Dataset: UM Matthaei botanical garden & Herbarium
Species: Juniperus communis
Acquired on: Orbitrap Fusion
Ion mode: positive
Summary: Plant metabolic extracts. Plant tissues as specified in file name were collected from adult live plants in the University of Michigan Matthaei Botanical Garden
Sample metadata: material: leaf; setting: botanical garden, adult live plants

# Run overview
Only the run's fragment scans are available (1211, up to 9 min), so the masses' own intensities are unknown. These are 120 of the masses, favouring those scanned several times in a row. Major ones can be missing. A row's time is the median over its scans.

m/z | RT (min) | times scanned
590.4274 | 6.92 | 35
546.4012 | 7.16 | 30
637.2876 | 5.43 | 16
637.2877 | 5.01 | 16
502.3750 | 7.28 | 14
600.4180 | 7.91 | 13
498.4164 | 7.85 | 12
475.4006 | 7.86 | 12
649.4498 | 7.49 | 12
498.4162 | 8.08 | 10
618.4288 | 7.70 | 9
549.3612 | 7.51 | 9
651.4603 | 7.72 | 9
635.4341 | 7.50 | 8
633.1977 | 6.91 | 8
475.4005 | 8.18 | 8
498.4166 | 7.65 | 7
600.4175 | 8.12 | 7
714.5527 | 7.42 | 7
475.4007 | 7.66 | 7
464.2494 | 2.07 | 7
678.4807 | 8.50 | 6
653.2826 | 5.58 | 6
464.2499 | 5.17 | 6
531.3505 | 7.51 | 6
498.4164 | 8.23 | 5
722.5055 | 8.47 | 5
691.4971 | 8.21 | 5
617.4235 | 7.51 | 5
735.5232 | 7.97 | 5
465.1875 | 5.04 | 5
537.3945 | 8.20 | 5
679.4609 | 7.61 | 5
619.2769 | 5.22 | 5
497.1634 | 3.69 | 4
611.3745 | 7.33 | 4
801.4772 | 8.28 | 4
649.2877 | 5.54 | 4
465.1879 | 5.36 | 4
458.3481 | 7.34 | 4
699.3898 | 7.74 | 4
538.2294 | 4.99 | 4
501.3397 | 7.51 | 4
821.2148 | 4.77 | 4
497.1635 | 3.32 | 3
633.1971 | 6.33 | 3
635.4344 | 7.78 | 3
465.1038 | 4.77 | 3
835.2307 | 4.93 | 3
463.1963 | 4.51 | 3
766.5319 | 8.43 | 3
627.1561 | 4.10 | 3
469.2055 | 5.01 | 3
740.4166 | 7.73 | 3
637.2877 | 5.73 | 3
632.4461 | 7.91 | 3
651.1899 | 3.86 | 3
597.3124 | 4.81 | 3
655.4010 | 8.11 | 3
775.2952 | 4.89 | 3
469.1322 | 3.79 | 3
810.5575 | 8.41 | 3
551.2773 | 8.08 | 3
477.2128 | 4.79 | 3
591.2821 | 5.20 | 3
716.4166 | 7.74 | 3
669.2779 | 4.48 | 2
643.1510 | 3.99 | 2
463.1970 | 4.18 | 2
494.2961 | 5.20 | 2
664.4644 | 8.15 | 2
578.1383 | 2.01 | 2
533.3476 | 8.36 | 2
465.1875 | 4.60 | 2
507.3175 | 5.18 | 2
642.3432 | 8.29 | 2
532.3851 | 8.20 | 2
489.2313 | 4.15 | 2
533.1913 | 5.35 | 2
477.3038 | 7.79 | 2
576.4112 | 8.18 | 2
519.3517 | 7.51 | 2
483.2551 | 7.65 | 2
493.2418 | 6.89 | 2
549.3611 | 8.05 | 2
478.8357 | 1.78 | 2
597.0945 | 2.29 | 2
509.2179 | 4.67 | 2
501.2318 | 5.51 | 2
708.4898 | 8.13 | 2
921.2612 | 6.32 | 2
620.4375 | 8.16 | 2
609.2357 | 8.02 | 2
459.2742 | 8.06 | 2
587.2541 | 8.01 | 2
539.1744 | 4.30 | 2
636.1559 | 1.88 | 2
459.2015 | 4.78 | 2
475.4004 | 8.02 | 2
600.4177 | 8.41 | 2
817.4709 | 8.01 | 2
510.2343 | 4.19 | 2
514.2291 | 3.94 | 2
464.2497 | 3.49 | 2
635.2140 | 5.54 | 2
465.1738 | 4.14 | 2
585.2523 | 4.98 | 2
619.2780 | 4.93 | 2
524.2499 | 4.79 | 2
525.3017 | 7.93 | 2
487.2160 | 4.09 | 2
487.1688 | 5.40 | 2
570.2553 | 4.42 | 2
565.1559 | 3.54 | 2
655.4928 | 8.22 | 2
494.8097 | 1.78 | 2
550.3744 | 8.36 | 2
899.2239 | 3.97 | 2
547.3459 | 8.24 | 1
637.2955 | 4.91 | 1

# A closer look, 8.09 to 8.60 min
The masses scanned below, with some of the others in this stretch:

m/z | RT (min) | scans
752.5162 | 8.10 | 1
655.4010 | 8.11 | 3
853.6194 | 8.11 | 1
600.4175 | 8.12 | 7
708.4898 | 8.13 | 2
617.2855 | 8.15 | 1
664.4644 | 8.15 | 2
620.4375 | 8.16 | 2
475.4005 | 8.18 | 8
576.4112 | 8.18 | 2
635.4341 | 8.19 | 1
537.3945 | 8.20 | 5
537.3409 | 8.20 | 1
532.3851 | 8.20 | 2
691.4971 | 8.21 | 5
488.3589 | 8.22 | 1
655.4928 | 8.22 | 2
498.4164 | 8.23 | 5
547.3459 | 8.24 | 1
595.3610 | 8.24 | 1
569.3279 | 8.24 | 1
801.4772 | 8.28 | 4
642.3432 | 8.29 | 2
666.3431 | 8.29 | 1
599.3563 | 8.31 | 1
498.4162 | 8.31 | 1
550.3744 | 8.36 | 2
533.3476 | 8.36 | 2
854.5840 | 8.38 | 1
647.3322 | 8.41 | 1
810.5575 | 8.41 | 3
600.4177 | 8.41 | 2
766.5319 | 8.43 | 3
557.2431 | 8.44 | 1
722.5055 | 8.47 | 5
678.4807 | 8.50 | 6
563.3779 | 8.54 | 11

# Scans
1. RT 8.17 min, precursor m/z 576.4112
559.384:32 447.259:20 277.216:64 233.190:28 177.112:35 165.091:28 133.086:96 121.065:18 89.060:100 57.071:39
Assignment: Tentatively Anapoe-X-114, CC(C)(C)CC(C)(C)c1ccc(OCCOCCOCCOCCOCCOCCOCCOCCO)cc1 (C30H54O9, [M+NH4]+).
Annotated peaks: m/z 57.071 C4H9+; m/z 89.060 C4H9O2+; m/z 121.065 C8H9O+; m/z 133.086 C6H13O3+; m/z 165.091 C10H13O2+; m/z 177.112 C8H17O4+; m/z 233.190 C16H25O+; m/z 277.216 C18H29O2+; m/z 447.259 C22H39O9+ (loss of C8H19N); m/z 559.384 C30H55O9+ (loss of NH3)
Candidates for C30H54O9 [M+NH4]+, with the chance of each: Anapoe-X-114, CC(C)(C)CC(C)(C)c1ccc(OCCOCCOCCOCCOCCOCCOCCOCCO)cc1, p=54%; CCCCCCCCc1ccc(OCCOCCOCCOCCOCCOCCOCCOCCO)cc1, p=11%; none of these, p=35%

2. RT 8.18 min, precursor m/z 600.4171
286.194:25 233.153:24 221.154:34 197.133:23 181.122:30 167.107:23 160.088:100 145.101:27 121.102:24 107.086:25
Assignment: By mass alone: 145.101 C11H13+, 121.102 C9H13+, 107.086 C8H11+. No formula scored well. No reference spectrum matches.

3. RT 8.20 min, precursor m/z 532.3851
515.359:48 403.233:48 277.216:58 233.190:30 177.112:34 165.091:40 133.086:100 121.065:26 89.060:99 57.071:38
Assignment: Likely CC(C)(C)CC(C)(C)c1ccc(OCCOCCOCCOCCOCCOCCOCCO)cc1 (C28H50O8, [M+NH4]+). Class: Benzene and substituted derivatives.
Annotated peaks: m/z 57.071 C4H9+; m/z 121.065 C8H9O+; m/z 165.091 C10H13O2+; m/z 233.190 C16H25O+; m/z 277.216 C18H29O2+; m/z 403.233 C20H35O8+ (loss of C8H19N); m/z 515.359 C28H51O8+ (loss of NH3)
Candidates for C28H50O8 [M+NH4]+, with the chance of each: CC(C)(C)CC(C)(C)c1ccc(OCCOCCOCCOCCOCCOCCOCCO)cc1, p=79%; none of these, p=21%

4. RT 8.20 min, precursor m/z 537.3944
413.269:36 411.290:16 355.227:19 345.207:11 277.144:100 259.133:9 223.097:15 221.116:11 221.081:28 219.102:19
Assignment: Composition C35H53O4+; not identified further. Class: Prenol lipids.
Annotated peaks: m/z 219.102 C13H15O3+; m/z 221.081 C12H13O4+; m/z 223.097 C12H15O4+; m/z 259.133 C16H19O3+; m/z 277.144 C16H21O4+; m/z 345.207 C21H29O4+ (loss of C14H24); m/z 355.227 C23H31O3+ (loss of C12H22O); m/z 411.290 C27H39O3+ (loss of C8H14O); m/z 413.269 C26H37O4+ (loss of C9H16)

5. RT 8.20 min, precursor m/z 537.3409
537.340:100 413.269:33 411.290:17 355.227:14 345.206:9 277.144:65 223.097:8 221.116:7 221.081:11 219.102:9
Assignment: Elutes with scan 3, and the two masses fit one molecule, C28H50O8, as [M+NH4]+ there and [M+Na]+ here. Likely CC(C)(C)CC(C)(C)c1ccc(OCCOCCOCCOCCOCCOCCOCCO)cc1 (C28H50O8, [M+Na]+). Class: Benzene and substituted derivatives. This ion alone may not settle the call.
Annotated peaks: m/z 219.102 C13H15O3+; m/z 221.081 C12H13O4+; m/z 221.116 C13H17O3+; m/z 223.097 C12H15O4+; m/z 277.144 C16H21O4+; m/z 411.290 C27H39O3+; m/z 413.269 C26H37O4+; m/z 537.340 C28H50NaO8+ precursor

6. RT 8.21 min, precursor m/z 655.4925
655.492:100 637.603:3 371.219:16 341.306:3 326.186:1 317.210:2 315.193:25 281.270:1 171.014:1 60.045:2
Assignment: Ion formula probably C39H68NaO6+.
Annotated peaks: m/z 315.193 C18H28NaO3+; m/z 341.306 C21H41O3+; m/z 371.219 C21H32NaO4+; m/z 655.492 C39H68NaO6+ precursor

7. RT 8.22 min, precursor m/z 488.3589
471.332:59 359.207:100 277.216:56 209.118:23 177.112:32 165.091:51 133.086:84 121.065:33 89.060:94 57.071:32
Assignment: Likely CC(C)(C)CC(C)(C)c1ccc(OCCOCCOCCOCCOCCOCCO)cc1 (C26H46O7, [M+NH4]+). Class: Benzene and substituted derivatives.
Annotated peaks: m/z 57.071 C4H9+; m/z 121.065 C8H9O+; m/z 165.091 C10H13O2+; m/z 209.118 C12H17O3+; m/z 359.207 C18H31O7+ (loss of C8H19N); m/z 471.332 C26H47O7+ (loss of NH3)
Candidates for C26H46O7 [M+NH4]+, with the chance of each: CC(C)(C)CC(C)(C)c1ccc(OCCOCCOCCOCCOCCOCCO)cc1, p=78%; none of these, p=22%

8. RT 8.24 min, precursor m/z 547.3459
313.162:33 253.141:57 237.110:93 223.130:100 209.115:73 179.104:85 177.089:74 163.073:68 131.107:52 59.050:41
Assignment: By mass alone: 131.107 C7H15O2+, 59.050 C3H7O+. No formula scored well. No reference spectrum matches.

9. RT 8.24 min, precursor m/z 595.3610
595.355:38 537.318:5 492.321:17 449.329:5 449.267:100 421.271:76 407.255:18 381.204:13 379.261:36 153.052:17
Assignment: Ion formula probably C34H52NaO7+.
Annotated peaks: m/z 153.052 C6H10NaO3+; m/z 379.261 C24H36NaO2+; m/z 381.204 C22H30NaO4+; m/z 407.255 C25H36NaO3+ (loss of C9H16O4); m/z 421.271 C26H38NaO3+ (loss of C8H14O4); m/z 449.267 C27H38NaO4+ (loss of C7H14O3); m/z 449.329 C27H45O5+ (loss of C7H7NaO2); m/z 492.321 C30H45NaO4+•; m/z 537.318 C31H46NaO6+ (loss of C3H6O); m/z 595.355 C34H52NaO7+ precursor

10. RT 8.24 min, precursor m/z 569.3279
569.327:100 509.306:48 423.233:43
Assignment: Mass differences fit C2H4O2 to 509.306. Tentative formulas, best first: C25H49N2O12+ 0.28; C37H45O5+ 0.13. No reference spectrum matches.

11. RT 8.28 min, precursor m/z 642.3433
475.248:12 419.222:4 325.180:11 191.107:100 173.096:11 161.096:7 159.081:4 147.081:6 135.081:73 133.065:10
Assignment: Likely CC(C)(c1ccc(OCC(O)COc2ccc(C(C)(C)c3ccc(OCC4CO4)cc3)cc2)cc1)c1ccc(OCC2CO2)cc1 (C39H44O7, [M+NH4]+). Class: Benzene and substituted derivatives.
Annotated peaks: m/z 133.065 C9H9O+; m/z 135.081 C9H11O+; m/z 147.081 C10H11O+; m/z 159.081 C11H11O+; m/z 161.096 C11H13O+; m/z 173.096 C12H13O+; m/z 191.107 C12H15O2+; m/z 325.180 C21H25O3+; m/z 419.222 C27H31O4+; m/z 475.248 C30H35O5+ (loss of C9H13NO2)
Candidates for C39H44O7 [M+NH4]+, with the chance of each: CC(C)(c1ccc(OCC(O)COc2ccc(C(C)(C)c3ccc(OCC4CO4)cc3)cc2)cc1)c1ccc(OCC2CO2)cc1, p=70%; none of these, p=30%

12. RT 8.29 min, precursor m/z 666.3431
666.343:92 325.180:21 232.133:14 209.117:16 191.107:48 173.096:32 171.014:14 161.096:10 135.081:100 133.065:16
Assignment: Ion formula probably C41H48NO7+.
Annotated peaks: m/z 133.065 C9H9O+; m/z 135.081 C9H11O+; m/z 161.096 C11H13O+; m/z 173.096 C12H13O+; m/z 191.107 C12H15O2+; m/z 209.117 C12H17O3+; m/z 232.133 C14H18NO2+; m/z 325.180 C21H25O3+; m/z 666.343 C41H48NO7+ precursor

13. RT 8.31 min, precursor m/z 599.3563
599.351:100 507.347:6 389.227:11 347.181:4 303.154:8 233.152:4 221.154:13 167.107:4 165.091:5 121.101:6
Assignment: By mass alone: 167.107 C10H15O2+, 121.101 C9H13+. No formula scored well. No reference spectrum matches.

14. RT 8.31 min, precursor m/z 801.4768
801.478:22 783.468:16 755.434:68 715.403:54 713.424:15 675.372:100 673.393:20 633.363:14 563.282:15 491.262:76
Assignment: Mass differences fit H2O to 783.468, C2H6O to 755.434. No formula scored well. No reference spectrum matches.

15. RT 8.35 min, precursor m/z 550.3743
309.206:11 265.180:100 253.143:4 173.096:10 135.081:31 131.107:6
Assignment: Tentatively CCCCOCCOCC(O)COc1ccc(C(C)(C)c2ccc(OCC(O)COCCCC)cc2)cc1 (C31H48O7, [M+NH4]+). Class: Benzene and substituted derivatives.
Annotated peaks: m/z 131.107 C7H15O2+; m/z 135.081 C9H11O+; m/z 173.096 C12H13O+; m/z 253.143 C14H21O4+; m/z 265.180 C16H25O3+; m/z 309.206 C18H29O4+
Candidates for C31H48O7 [M+NH4]+, with the chance of each: CCCCOCCOCC(O)COc1ccc(C(C)(C)c2ccc(OCC(O)COCCCC)cc2)cc1, p=65%; CC(C)COCCOCC(O)COc1ccc(C(C)(C)c2ccc(OCC(O)COCC(C)C)cc2)cc1 (in silico), p=3%; none of these, p=32%

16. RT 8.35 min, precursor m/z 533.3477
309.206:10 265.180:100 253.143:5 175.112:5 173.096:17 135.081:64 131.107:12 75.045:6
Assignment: Elutes with scan 15, and the two masses fit one molecule, C31H48O7, as [M+NH4]+ there and [M+H]+ here. Likely CCCCOCCOCC(O)COc1ccc(C(C)(C)c2ccc(OCC(O)COCCCC)cc2)cc1 (C31H48O7, [M+H]+). Class: Benzene and substituted derivatives.
Annotated peaks: m/z 75.045 C3H7O2+; m/z 131.107 C7H15O2+; m/z 135.081 C9H11O+; m/z 173.096 C12H13O+; m/z 175.112 C12H15O+; m/z 253.143 C14H21O4+; m/z 265.180 C16H25O3+; m/z 309.206 C18H29O4+
Candidates for C31H48O7 [M+H]+, with the chance of each: CCCCOCCOCC(O)COc1ccc(C(C)(C)c2ccc(OCC(O)COCCCC)cc2)cc1, p=74%; none of these, p=26%

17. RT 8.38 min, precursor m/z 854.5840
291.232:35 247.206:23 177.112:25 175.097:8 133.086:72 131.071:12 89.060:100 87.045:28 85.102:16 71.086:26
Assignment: [M+NH4]+ of C43H80O15; a weak lead is CCCCCCCCCc1ccc(OCCOCCOCCOCCOCCOCCOCCOCCOCCOCCOCCOCCOCCOCCO)cc1 or something close to it. Class: Phenol ethers.
Annotated peaks: m/z 71.086 C5H11+; m/z 85.102 C6H13+; m/z 87.045 C4H7O2+; m/z 89.060 C4H9O2+; m/z 131.071 C6H11O3+; m/z 133.086 C6H13O3+; m/z 175.097 C8H15O4+; m/z 177.112 C8H17O4+; m/z 247.206 C17H27O+; m/z 291.232 C19H31O2+
Candidates for C43H80O15 [M+NH4]+, with the chance of each: CCCCCCCCCc1ccc(OCCOCCOCCOCCOCCOCCOCCOCCOCCOCCOCCOCCOCCOCCO)cc1, p=33%; CCC(C)CCC(CC)c1ccc(OCCOCCOCCOCCOCCOCCOCCOCCOCCOCCOCCOCCOCCOCCO)cc1, p=6%; CCCCCCC(C)(C)c1ccc(OCCOCCOCCOCCOCCOCCOCCOCCOCCOCCOCCOCCOCCOCCO)cc1, p=4%; none of these, p=57%

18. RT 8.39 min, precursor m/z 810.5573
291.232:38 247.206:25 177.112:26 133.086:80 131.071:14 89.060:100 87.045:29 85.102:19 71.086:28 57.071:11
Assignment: [M+NH4]+ of C41H76O14; a weak lead is CCCCCCCCCc1ccc(OCCOCCOCCOCCOCCOCCOCCOCCOCCOCCOCCOCCOCCO)cc1 or something close to it.
Annotated peaks: m/z 57.071 C4H9+; m/z 71.086 C5H11+; m/z 85.102 C6H13+; m/z 87.045 C4H7O2+; m/z 89.060 C4H9O2+; m/z 131.071 C6H11O3+; m/z 133.086 C6H13O3+; m/z 177.112 C8H17O4+; m/z 247.206 C17H27O+; m/z 291.232 C19H31O2+
Candidates for C41H76O14 [M+NH4]+, with the chance of each: CCCCCCCCCc1ccc(OCCOCCOCCOCCOCCOCCOCCOCCOCCOCCOCCOCCOCCO)cc1, p=23%; CCCCCCC(C)(C)c1ccc(OCCOCCOCCOCCOCCOCCOCCOCCOCCOCCOCCOCCOCCO)cc1, p=5%; CCC(C)CCC(CC)c1ccc(OCCOCCOCCOCCOCCOCCOCCOCCOCCOCCOCCOCCOCCO)cc1, p=5%; CCCCCC(C)(CC)c1ccc(OCCOCCOCCOCCOCCOCCOCCOCCOCCOCCOCCOCCOCCO)cc1, p=3%; none of these, p=64%

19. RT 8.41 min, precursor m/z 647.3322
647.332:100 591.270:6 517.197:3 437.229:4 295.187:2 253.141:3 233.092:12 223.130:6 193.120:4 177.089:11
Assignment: Ion formula probably C33H53NaO9P+. This ion alone may not settle the call.
Annotated peaks: m/z 177.089 C9H14NaO2+; m/z 193.120 C10H18NaO2+; m/z 223.130 C11H20NaO3+; m/z 233.092 C8H19NaO4P+; m/z 253.141 C12H22NaO4+; m/z 295.187 C15H28NaO4+; m/z 517.197 C25H35NaO8P+ (loss of C8H18O); m/z 591.270 C29H45NaO9P+ (loss of C4H8); m/z 647.332 C33H53NaO9P+ precursor

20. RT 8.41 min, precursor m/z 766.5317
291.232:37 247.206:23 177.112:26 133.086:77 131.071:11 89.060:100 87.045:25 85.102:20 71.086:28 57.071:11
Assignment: [M+NH4]+ of C39H72O13; a weak lead is CCCCCCCCCc1ccc(OCCOCCOCCOCCOCCOCCOCCOCCOCCOCCOCCOCCO)cc1 or something close to it.
Annotated peaks: m/z 57.071 C4H9+; m/z 71.086 C5H11+; m/z 85.102 C6H13+; m/z 87.045 C4H7O2+; m/z 89.060 C4H9O2+; m/z 131.071 C6H11O3+; m/z 133.086 C6H13O3+; m/z 177.112 C8H17O4+; m/z 247.206 C17H27O+; m/z 291.232 C19H31O2+
Candidates for C39H72O13 [M+NH4]+, with the chance of each: CCCCCCCCCc1ccc(OCCOCCOCCOCCOCCOCCOCCOCCOCCOCCOCCOCCO)cc1, p=33%; CCCCCCC(C)(C)c1ccc(OCCOCCOCCOCCOCCOCCOCCOCCOCCOCCOCCOCCO)cc1, p=4%; none of these, p=63%

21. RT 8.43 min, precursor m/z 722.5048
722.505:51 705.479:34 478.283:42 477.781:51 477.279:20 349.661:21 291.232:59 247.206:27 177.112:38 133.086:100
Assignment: [M+NH4]+ of C37H68O12; a weak lead is CCCCCCCCCc1ccc(OCCOCCOCCOCCOCCOCCOCCOCCOCCOCCOCCO)cc1 or something close to it. Class: Phenol ethers.
Annotated peaks: m/z 133.086 C6H13O3+; m/z 177.112 C8H17O4+; m/z 247.206 C17H27O+; m/z 291.232 C19H31O2+; m/z 705.479 C37H69O12+ (loss of NH3); m/z 722.505 C37H72NO12+ precursor
Candidates for C37H68O12 [M+NH4]+, with the chance of each: CCCCCCCCCc1ccc(OCCOCCOCCOCCOCCOCCOCCOCCOCCOCCOCCO)cc1, p=39%; CCCCCCC(C)(C)c1ccc(OCCOCCOCCOCCOCCOCCOCCOCCOCCOCCOCCO)cc1, p=5%; CCC(C)CCC(CC)c1ccc(OCCOCCOCCOCCOCCOCCOCCOCCOCCOCCOCCO)cc1, p=5%; CCCCCC(C)(CC)c1ccc(OCCOCCOCCOCCOCCOCCOCCOCCOCCOCCOCCO)cc1, p=4%; none of these, p=47%

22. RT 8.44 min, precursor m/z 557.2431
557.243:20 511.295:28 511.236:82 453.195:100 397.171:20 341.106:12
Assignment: Tentative formulas, best first: C28H37N4O6S+ 0.12. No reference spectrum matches.

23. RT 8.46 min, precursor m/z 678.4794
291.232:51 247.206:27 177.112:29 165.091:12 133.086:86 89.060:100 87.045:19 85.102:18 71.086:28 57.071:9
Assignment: [M+NH4]+ of C35H64O11; a weak lead is CCCCCCCCCc1ccc(OCCOCCOCCOCCOCCOCCOCCOCCOCCOCCO)cc1 or something close to it.
Annotated peaks: m/z 57.071 C4H9+; m/z 71.086 C5H11+; m/z 85.102 C6H13+; m/z 87.045 C4H7O2+; m/z 89.060 C4H9O2+; m/z 133.086 C6H13O3+; m/z 165.091 C10H13O2+; m/z 177.112 C8H17O4+; m/z 247.206 C17H27O+; m/z 291.232 C19H31O2+
Candidates for C35H64O11 [M+NH4]+, with the chance of each: CCCCCCCCCc1ccc(OCCOCCOCCOCCOCCOCCOCCOCCOCCOCCO)cc1, p=18%; CCCCCCC(C)(C)c1ccc(OCCOCCOCCOCCOCCOCCOCCOCCOCCOCCO)cc1, p=14%; CC(C)CC(C)CC(C)c1ccc(OCCOCCOCCOCCOCCOCCOCCOCCOCCOCCO)cc1, p=6%; none of these, p=62%

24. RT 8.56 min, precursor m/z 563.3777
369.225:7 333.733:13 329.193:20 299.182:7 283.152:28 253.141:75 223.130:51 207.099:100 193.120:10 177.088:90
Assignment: No formula scored well. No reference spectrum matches.

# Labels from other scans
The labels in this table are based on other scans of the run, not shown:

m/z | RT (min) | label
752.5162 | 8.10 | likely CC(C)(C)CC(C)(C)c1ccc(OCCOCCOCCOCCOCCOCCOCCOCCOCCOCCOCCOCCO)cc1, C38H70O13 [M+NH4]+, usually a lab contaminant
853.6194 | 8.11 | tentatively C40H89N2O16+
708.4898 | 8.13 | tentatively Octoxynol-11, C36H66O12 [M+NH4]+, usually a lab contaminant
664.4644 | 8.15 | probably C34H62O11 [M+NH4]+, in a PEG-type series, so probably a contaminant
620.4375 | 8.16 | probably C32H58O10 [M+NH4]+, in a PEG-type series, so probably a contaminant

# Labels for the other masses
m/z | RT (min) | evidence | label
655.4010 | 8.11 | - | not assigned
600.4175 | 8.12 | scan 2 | not assigned
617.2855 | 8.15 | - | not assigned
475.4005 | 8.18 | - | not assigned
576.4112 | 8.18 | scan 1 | tentatively Anapoe-X-114, C30H54O9 [M+NH4]+, usually a lab contaminant
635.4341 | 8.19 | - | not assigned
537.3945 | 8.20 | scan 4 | C35H53O4+
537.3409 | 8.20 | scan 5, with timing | probably [M+Na]+ of the molecule that gives 532.3851 (C28H50O8), usually a lab contaminant
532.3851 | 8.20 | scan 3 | likely CC(C)(C)CC(C)(C)c1ccc(OCCOCCOCCOCCOCCOCCOCCO)cc1, C28H50O8 [M+NH4]+, usually a lab contaminant
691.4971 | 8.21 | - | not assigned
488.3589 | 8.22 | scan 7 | likely CC(C)(C)CC(C)(C)c1ccc(OCCOCCOCCOCCOCCOCCO)cc1, C26H46O7 [M+NH4]+, usually a lab contaminant
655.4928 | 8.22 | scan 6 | tentatively C39H68NaO6+
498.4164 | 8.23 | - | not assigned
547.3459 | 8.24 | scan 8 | not assigned
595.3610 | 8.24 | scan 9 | tentatively C34H52NaO7+
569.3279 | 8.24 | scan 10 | not assigned
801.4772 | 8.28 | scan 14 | not assigned
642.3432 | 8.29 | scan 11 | likely CC(C)(c1ccc(OCC(O)COc2ccc(C(C)(C)c3ccc(OCC4CO4)cc3)cc2)cc1)c1ccc(OCC2CO2)cc1, C39H44O7 [M+NH4]+, usually a lab contaminant
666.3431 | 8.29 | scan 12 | tentatively C41H48NO7+
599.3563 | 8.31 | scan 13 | not assigned
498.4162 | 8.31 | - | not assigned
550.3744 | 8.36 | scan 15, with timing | probably [M+NH4]+ of the molecule that gives 533.3476 (C31H48O7), usually a lab contaminant
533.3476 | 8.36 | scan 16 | likely CCCCOCCOCC(O)COc1ccc(C(C)(C)c2ccc(OCC(O)COCCCC)cc2)cc1, C31H48O7 [M+H]+, usually a lab contaminant
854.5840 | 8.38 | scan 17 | tentatively CCCCCCCCCc1ccc(OCCOCCOCCOCCOCCOCCOCCOCCOCCOCCOCCOCCOCCOCCO)cc1 or an isomer, C43H80O15 [M+NH4]+, usually a lab contaminant
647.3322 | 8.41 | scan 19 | tentatively C33H53NaO9P+
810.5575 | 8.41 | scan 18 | tentatively CCCCCCCCCc1ccc(OCCOCCOCCOCCOCCOCCOCCOCCOCCOCCOCCOCCOCCO)cc1 or an isomer, C41H76O14 [M+NH4]+, usually a lab contaminant
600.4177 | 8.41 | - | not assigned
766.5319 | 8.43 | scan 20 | tentatively CCCCCCCCCc1ccc(OCCOCCOCCOCCOCCOCCOCCOCCOCCOCCOCCOCCO)cc1 or an isomer, C39H72O13 [M+NH4]+, usually a lab contaminant
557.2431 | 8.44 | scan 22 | not assigned
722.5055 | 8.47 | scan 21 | tentatively CCCCCCCCCc1ccc(OCCOCCOCCOCCOCCOCCOCCOCCOCCOCCOCCO)cc1 or an isomer, C37H68O12 [M+NH4]+, usually a lab contaminant
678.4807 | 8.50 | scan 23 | tentatively CCCCCCCCCc1ccc(OCCOCCOCCOCCOCCOCCOCCOCCOCCOCCO)cc1 or an isomer, C35H64O11 [M+NH4]+, usually a lab contaminant
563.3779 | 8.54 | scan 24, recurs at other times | not assigned (perhaps background, or a peak's tail)

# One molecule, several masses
- At 8.20 min, 2 masses probably come from one molecule, likely CC(C)(C)CC(C)(C)c1ccc(OCCOCCOCCOCCOCCOCCOCCO)cc1 (C28H50O8), usually a lab contaminant: 532.3851 [M+NH4]+ and 537.3409 [M+Na]+.
- At 8.36 min, 2 masses probably come from one molecule, likely CCCCOCCOCC(O)COc1ccc(C(C)(C)c2ccc(OCC(O)COCCCC)cc2)cc1 (C31H48O7), usually a lab contaminant: 533.3476 [M+H]+ and 550.3744 [M+NH4]+.